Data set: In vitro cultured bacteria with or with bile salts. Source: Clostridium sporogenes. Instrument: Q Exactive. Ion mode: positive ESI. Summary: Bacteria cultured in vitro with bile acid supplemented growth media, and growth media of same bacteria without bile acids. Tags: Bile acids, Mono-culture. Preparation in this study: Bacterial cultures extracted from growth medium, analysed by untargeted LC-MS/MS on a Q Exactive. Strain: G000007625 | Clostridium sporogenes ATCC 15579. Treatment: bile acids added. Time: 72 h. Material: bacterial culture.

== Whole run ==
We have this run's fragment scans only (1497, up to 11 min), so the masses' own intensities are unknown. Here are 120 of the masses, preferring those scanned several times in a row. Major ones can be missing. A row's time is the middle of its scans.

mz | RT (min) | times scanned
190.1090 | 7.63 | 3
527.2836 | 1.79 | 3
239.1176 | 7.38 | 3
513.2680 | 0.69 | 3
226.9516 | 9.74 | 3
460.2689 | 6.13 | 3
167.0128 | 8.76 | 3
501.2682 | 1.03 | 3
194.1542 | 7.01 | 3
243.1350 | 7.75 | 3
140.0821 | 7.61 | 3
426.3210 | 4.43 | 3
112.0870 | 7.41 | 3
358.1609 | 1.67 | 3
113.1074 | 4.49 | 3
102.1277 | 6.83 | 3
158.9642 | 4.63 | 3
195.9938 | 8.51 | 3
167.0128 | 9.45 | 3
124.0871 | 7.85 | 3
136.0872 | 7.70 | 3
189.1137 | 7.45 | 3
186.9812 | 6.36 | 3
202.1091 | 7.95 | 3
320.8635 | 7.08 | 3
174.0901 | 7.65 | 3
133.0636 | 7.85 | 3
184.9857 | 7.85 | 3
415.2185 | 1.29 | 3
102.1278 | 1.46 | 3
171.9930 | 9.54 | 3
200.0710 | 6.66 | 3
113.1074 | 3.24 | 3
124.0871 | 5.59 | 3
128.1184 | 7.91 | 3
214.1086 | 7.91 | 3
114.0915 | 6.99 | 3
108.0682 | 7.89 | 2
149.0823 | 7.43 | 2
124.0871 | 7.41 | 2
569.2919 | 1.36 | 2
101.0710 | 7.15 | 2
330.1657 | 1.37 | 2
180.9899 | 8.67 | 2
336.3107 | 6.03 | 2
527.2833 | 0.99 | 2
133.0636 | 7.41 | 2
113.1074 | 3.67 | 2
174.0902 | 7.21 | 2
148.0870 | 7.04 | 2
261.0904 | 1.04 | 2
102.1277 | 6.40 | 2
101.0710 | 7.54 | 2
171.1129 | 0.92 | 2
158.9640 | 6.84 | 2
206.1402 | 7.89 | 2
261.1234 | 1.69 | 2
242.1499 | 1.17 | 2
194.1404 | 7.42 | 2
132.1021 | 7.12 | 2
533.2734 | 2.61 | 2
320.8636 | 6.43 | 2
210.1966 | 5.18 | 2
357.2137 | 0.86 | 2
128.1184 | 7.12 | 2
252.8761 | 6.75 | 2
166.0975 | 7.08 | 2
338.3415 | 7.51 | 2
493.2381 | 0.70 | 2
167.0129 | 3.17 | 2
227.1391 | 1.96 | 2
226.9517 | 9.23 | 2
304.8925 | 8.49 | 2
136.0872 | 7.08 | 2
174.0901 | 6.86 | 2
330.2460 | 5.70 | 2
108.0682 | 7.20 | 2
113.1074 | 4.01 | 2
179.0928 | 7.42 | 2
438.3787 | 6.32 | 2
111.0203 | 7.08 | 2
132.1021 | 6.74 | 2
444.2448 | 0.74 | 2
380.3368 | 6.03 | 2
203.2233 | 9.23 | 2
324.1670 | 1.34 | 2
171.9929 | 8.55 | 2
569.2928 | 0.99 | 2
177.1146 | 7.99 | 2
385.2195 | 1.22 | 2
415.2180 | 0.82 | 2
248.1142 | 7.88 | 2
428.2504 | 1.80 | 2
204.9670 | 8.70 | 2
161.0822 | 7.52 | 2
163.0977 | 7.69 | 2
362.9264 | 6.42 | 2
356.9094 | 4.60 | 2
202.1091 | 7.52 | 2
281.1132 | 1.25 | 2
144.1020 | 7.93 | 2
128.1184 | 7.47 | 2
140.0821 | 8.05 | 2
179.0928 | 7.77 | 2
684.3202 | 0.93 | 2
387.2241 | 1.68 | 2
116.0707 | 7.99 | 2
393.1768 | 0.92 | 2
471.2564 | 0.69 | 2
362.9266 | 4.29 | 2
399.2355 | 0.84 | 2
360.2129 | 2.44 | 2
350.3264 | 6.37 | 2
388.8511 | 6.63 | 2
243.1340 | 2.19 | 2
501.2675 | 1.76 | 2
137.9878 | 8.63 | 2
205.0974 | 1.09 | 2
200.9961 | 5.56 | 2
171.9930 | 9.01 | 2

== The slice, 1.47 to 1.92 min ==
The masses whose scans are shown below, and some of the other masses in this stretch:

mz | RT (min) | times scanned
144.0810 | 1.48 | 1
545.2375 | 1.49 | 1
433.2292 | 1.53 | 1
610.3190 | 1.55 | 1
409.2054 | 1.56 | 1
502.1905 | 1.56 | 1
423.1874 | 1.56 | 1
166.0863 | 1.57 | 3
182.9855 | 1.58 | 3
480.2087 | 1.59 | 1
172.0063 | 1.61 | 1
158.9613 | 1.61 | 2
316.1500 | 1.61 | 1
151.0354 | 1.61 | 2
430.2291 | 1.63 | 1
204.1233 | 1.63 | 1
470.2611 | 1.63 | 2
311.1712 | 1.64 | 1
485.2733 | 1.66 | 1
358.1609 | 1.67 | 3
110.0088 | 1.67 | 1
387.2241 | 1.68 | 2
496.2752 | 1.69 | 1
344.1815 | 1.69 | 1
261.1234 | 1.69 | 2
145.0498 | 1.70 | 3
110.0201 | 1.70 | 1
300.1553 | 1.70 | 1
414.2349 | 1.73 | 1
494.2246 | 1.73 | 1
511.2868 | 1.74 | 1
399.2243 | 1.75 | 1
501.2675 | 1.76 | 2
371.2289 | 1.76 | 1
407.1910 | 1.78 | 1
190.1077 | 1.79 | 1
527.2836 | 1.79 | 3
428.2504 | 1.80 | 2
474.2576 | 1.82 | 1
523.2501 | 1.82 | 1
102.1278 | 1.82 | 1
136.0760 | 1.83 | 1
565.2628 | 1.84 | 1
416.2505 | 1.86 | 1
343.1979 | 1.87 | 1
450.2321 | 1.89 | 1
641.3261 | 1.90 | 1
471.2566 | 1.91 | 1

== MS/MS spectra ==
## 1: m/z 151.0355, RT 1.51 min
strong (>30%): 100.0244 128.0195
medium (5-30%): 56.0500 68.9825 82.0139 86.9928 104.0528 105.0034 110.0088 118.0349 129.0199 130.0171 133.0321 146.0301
Probably not a sample metabolite as such: magnesium adduct ion, MgC5H7N2O2+. Confidence 0.79.

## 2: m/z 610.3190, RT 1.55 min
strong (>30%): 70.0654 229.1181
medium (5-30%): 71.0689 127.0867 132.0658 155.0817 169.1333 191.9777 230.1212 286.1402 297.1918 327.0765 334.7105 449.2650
Small ions: 155.0817 C7H11N2O2+, 132.0658 C5H10NO3+, 127.0867 C6H11N2O+, 70.0654 C4H8N+. Commonly read as 70.0654 (proline immonium), though other structures fit.

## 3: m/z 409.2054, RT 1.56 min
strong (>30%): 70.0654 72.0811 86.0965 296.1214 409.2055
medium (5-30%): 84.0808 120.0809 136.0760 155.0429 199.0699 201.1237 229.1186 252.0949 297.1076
Ion C17H30N4NaO6+, likely [M+Na]+ of C17H30N4O6; structure open. Confidence 0.85. Class: Polypeptides. This ion alone may not settle the call.

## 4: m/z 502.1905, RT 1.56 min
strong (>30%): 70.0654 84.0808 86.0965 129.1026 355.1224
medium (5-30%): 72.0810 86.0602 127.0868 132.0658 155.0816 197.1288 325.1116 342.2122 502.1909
Ion C21H29N5NaO8+, likely [M+Na]+ of C21H29N5O8; structure open. Confidence 0.87. Class: Carboxylic acids and derivatives. This ion alone may not settle the call.

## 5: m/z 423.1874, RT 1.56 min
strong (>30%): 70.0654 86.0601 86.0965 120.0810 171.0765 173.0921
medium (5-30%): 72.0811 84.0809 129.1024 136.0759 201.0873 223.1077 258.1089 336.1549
Fragment formulas: 173.0921 C7H13N2O3+, 171.0765 C7H11N2O3+, 120.0810 C8H10N+, 86.0965 C5H12N+, 86.0601 C4H8NO+, 70.0654 C4H8N+. Ion C19H27N4O7+, likely [M+H]+ of C19H26N4O7; structure open. Confidence 0.97. Class: Carboxylic acids and derivatives.
Chance of each structure for C19H26N4O7 [M+H]+: NC(CO)C(=O)N1CC(O)CC1C(=O)NCC(=O)NC(Cc1ccccc1)C(=O)O (in silico), p=0.15; none of these, p=0.85

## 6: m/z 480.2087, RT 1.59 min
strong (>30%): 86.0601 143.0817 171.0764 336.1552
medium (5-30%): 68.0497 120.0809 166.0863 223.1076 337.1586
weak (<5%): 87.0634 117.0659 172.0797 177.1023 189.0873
Comes out with scan 4, and the two masses fit one molecule, C21H29N5O8, as [M+Na]+ there and [M+H]+ here. That would make the ion C21H30N5O8+.
Chance of each structure for C21H29N5O8 [M+H]+: NCC(=O)NC(CO)C(=O)N1CC(O)CC1C(=O)NCC(=O)NC(Cc1ccccc1)C(=O)O (in silico), p=0.18; none of these, p=0.82

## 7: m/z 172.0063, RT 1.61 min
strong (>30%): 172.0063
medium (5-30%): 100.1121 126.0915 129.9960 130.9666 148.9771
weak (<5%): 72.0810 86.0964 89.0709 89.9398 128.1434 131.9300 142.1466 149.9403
Precursor loses C2H2O to 129.9960.

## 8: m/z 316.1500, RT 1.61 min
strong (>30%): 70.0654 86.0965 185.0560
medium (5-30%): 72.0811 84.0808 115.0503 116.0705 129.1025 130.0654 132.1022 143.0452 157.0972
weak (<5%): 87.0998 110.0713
Assigned product ions: 185.0560 C7H9N2O4+, 132.1022 C6H14NO2+, 86.0965 C5H12N+, 70.0654 C4H8N+. Ion C13H22N3O6+, likely [M+H]+ of C13H21N3O6; structure open. Confidence 0.96. Class: Carboxylic acids and derivatives.

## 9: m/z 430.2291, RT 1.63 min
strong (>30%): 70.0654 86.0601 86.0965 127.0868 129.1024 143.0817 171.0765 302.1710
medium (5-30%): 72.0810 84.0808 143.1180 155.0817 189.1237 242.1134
Ion C18H32N5O7+, likely [M+H]+ of C18H31N5O7; structure open. Confidence 0.75.

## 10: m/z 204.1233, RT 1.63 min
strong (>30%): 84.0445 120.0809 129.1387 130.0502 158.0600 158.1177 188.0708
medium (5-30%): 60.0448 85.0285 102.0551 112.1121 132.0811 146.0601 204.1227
Fragment formulas: 130.0502 C5H8NO3+, 120.0809 C8H10N+, 84.0445 C4H6NO+. Composition C9H18NO4+; not identified further. Confidence 1.00. Class: Carboxylic acids and derivatives.

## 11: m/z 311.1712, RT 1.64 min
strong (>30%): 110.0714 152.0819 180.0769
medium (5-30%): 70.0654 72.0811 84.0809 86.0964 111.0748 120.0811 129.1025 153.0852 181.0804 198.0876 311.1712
Assigned product ions: 180.0769 C8H10N3O2+, 152.0819 C7H10N3O+, 110.0714 C5H8N3+. Ion C14H23N4O4+, likely [M+H]+ of C14H22N4O4; structure open. Confidence 0.96. Class: Carboxylic acids and derivatives.
Chance of each structure for C14H22N4O4 [M+H]+: CC(=O)NC(Cc1cnc[nH]1)C(=O)NC(CC(C)C)C(=O)O (in silico), p=0.06; CCC(C)C(NC(=O)C(Cc1cnc[nH]1)NC(C)=O)C(=O)O (in silico), p=0.05; none of these, p=0.89

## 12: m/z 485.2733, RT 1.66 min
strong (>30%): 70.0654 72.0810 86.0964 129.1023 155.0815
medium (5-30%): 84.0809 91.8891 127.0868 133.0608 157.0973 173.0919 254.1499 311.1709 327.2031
Small ions: 129.1023 C6H13N2O+, 127.0868 C6H11N2O+, 86.0964 C5H12N+, 72.0810 C4H10N+, 70.0654 C4H8N+. Commonly read as 86.0964 (leucine or isoleucine immonium), 70.0654 (proline immonium), though other structures fit.

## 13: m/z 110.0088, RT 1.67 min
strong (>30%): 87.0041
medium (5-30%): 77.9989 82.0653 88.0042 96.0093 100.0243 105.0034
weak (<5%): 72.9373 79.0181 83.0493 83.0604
Probably not a sample metabolite as such: magnesium adduct ion, MgC3H4NO2+. Confidence 0.94.

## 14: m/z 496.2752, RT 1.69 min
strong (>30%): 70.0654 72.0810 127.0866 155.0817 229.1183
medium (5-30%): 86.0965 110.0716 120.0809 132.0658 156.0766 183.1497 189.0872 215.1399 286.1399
Ion formula probably C26H42NO6S+. The call may need more than this one scan. Confidence 0.60.

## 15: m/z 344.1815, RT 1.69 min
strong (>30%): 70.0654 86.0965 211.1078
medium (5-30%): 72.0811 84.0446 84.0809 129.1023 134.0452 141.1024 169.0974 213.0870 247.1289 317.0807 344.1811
Assigned product ions: 211.1078 C10H15N2O3+, 169.0974 C8H13N2O2+, 86.0965 C5H12N+, 70.0654 C4H8N+. Ion C15H26N3O6+, likely [M+H]+ of C15H25N3O6; structure open. Confidence 0.85.
Chance of each structure for C15H25N3O6 [M+H]+: Pro-Asp-Ile, CCC(C)C(NC(=O)C(CC(=O)O)NC(=O)C1CCCN1)C(=O)O, p=0.38; none of these, p=0.62

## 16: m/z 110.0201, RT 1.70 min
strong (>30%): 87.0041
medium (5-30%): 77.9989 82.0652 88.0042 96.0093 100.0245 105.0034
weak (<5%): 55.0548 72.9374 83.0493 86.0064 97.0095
Reads as inorganic or metal-containing ion. This scan alone may not settle the call. Confidence 0.89.

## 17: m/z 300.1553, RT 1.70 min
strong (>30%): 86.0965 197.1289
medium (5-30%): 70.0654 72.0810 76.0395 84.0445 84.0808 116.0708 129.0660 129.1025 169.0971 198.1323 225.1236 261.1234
Peaks explained: 197.1289 C10H17N2O2+, 129.0660 C5H9N2O2+, 86.0965 C5H12N+, 84.0445 C4H6NO+, 72.0810 C4H10N+, 70.0654 C4H8N+. Ion C13H22N3O5+, likely [M+H]+ of C13H21N3O5; structure open. Confidence 0.78.

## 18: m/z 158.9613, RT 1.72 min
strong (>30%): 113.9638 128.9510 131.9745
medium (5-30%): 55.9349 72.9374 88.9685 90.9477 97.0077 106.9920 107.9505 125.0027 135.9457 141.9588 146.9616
Reads as salt cluster ion. Confidence 0.80.

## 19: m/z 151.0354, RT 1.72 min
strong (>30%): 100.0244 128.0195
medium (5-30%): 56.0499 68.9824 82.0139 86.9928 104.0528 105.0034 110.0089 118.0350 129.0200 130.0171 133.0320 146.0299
Probably not a sample metabolite as such: magnesium adduct ion, MgC5H7N2O2+. Confidence 0.79.

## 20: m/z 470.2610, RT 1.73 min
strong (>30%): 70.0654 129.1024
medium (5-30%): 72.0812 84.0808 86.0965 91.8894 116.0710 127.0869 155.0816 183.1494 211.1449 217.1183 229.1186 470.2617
Ion C21H36N5O7+, likely [M+H]+ of C21H35N5O7; structure open. This scan alone may not settle the call. Confidence 0.77.

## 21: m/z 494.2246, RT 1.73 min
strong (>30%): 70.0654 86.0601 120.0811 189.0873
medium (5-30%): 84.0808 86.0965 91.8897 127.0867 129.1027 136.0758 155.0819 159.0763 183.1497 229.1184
Candidate ion formulas, none certain: C22H32N5O8+, score 0.10. Small ions: 155.0819 C7H11N2O2+, 120.0811 C8H10N+, 86.0601 C4H8NO+, 84.0808 C5H10N+, 70.0654 C4H8N+. Commonly read as 120.0811 (phenylalanine immonium), 70.0654 (proline immonium), though other structures fit.

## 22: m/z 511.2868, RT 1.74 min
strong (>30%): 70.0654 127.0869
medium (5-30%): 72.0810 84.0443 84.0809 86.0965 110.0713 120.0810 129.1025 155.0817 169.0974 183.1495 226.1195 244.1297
Ion formula probably C23H39N6O7+. This ion alone may not settle the call. Confidence 0.71.

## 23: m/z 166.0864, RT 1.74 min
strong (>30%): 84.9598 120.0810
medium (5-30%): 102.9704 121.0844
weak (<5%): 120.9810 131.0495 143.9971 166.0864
Tentatively Phenylalanine, NC(Cc1ccccc1)C(=O)O (C9H11NO2, [M+H]+). Confidence 0.50.
Chance of each structure for C9H11NO2 [M+H]+: Phenylalanine, NC(Cc1ccccc1)C(=O)O, p=0.50; none of these, p=0.50

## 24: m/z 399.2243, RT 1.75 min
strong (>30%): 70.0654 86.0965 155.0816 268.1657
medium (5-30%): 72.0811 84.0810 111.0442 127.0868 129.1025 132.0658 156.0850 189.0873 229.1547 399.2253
Peaks explained: 268.1657 C13H22N3O3+, 229.1547 C11H21N2O3+, 155.0816 C7H11N2O2+, 127.0868 C6H11N2O+, 86.0965 C5H12N+, 70.0654 C4H8N+. Ion C18H31N4O6+, likely [M+H]+ of C18H30N4O6; structure open. Confidence 0.97. Class: Polypeptides.

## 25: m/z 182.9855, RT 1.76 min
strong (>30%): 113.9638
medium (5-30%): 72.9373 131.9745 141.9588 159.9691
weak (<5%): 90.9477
Reads as inorganic or metal-containing ion. Confidence 0.80.

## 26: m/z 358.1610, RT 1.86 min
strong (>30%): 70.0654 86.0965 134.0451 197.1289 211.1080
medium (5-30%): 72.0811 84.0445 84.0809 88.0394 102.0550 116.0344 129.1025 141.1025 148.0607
Assigned ions: 211.1080 C10H15N2O3+, 197.1289 C10H17N2O2+, 134.0451 C4H8NO4+, 88.0394 C3H6NO2+, 86.0965 C5H12N+, 70.0654 C4H8N+. Ion C15H24N3O7+, likely [M+H]+ of C15H23N3O7; structure open. Confidence 0.77.

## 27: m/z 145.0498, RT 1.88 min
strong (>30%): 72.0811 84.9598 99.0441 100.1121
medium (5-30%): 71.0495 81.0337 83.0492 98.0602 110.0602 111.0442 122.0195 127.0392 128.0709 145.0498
Peaks explained: 127.0392 C6H7O3+, 99.0441 C5H7O2+, 83.0492 C5H7O+, 81.0337 C5H5O+, 71.0495 C4H7O+. Composition C6H9O4+; not identified further.

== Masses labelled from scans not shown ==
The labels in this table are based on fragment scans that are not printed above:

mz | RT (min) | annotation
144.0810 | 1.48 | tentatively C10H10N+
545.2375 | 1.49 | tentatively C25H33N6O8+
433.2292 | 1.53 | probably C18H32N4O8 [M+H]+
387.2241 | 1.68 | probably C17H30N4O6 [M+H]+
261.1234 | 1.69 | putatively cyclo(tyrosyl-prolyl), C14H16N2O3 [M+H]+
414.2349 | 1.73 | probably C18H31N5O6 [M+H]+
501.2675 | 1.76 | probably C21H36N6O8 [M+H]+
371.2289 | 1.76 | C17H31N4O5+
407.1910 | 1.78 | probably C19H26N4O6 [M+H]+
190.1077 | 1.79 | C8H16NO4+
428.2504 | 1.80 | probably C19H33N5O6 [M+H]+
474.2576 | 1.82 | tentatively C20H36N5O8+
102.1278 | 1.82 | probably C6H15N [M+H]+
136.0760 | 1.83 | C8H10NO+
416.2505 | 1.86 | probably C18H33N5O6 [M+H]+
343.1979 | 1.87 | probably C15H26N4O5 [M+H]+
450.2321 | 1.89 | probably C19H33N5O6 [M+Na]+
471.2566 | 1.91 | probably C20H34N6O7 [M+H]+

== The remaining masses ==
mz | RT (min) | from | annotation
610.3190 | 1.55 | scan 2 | unknown
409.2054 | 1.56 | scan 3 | probably C17H30N4O6 [M+Na]+
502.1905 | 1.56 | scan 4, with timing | probably [M+Na]+ of the molecule that gives 480.2087 (C21H29N5O8)
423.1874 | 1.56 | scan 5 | probably C19H26N4O7 [M+H]+
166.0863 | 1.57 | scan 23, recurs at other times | tentatively Phenylalanine, C9H11NO2 [M+H]+ (perhaps background, or a peak's tail)
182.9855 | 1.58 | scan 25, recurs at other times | probably an inorganic or metal-containing ion (perhaps background, or a peak's tail)
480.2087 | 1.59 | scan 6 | probably C21H29N5O8 [M+H]+
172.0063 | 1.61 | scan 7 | unknown
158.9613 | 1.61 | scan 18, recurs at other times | probably a salt cluster ion (perhaps background, or a peak's tail)
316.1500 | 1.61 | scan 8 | probably C13H21N3O6 [M+H]+
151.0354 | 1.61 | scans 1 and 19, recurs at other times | probably a magnesium adduct ion (perhaps background, or a peak's tail)
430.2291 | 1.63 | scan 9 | probably C18H31N5O7 [M+H]+
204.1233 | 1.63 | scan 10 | C9H18NO4+
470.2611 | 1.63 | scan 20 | probably C21H35N5O7 [M+H]+
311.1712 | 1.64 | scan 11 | probably C14H22N4O4 [M+H]+
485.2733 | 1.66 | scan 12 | unknown
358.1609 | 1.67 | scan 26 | probably C15H23N3O7 [M+H]+
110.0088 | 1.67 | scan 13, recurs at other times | probably a magnesium adduct ion (perhaps background, or a peak's tail)
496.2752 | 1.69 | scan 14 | tentatively C26H42NO6S+
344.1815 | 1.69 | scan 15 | probably C15H25N3O6 [M+H]+
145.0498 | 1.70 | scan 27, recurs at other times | probably C6H9O4+ (perhaps background, or a peak's tail)
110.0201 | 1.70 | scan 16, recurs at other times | probably an inorganic or metal-containing ion (perhaps background, or a peak's tail)
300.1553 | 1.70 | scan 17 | probably C13H21N3O5 [M+H]+
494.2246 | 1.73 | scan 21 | unknown
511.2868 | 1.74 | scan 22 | tentatively C23H39N6O7+
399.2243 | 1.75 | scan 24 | probably C18H30N4O6 [M+H]+
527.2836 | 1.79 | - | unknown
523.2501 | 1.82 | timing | probably [M+Na]+ of the molecule that gives 501.2675 (C21H36N6O8)
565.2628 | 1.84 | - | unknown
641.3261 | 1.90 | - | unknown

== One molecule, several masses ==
- At 1.59 min, 2 masses probably come from one molecule, C21H29N5O8: 480.2087 [M+H]+ and 502.1905 [M+Na]+.
- At 1.76 min, 2 masses probably come from one molecule, C21H36N6O8: 501.2675 [M+H]+ and 523.2501 [M+Na]+.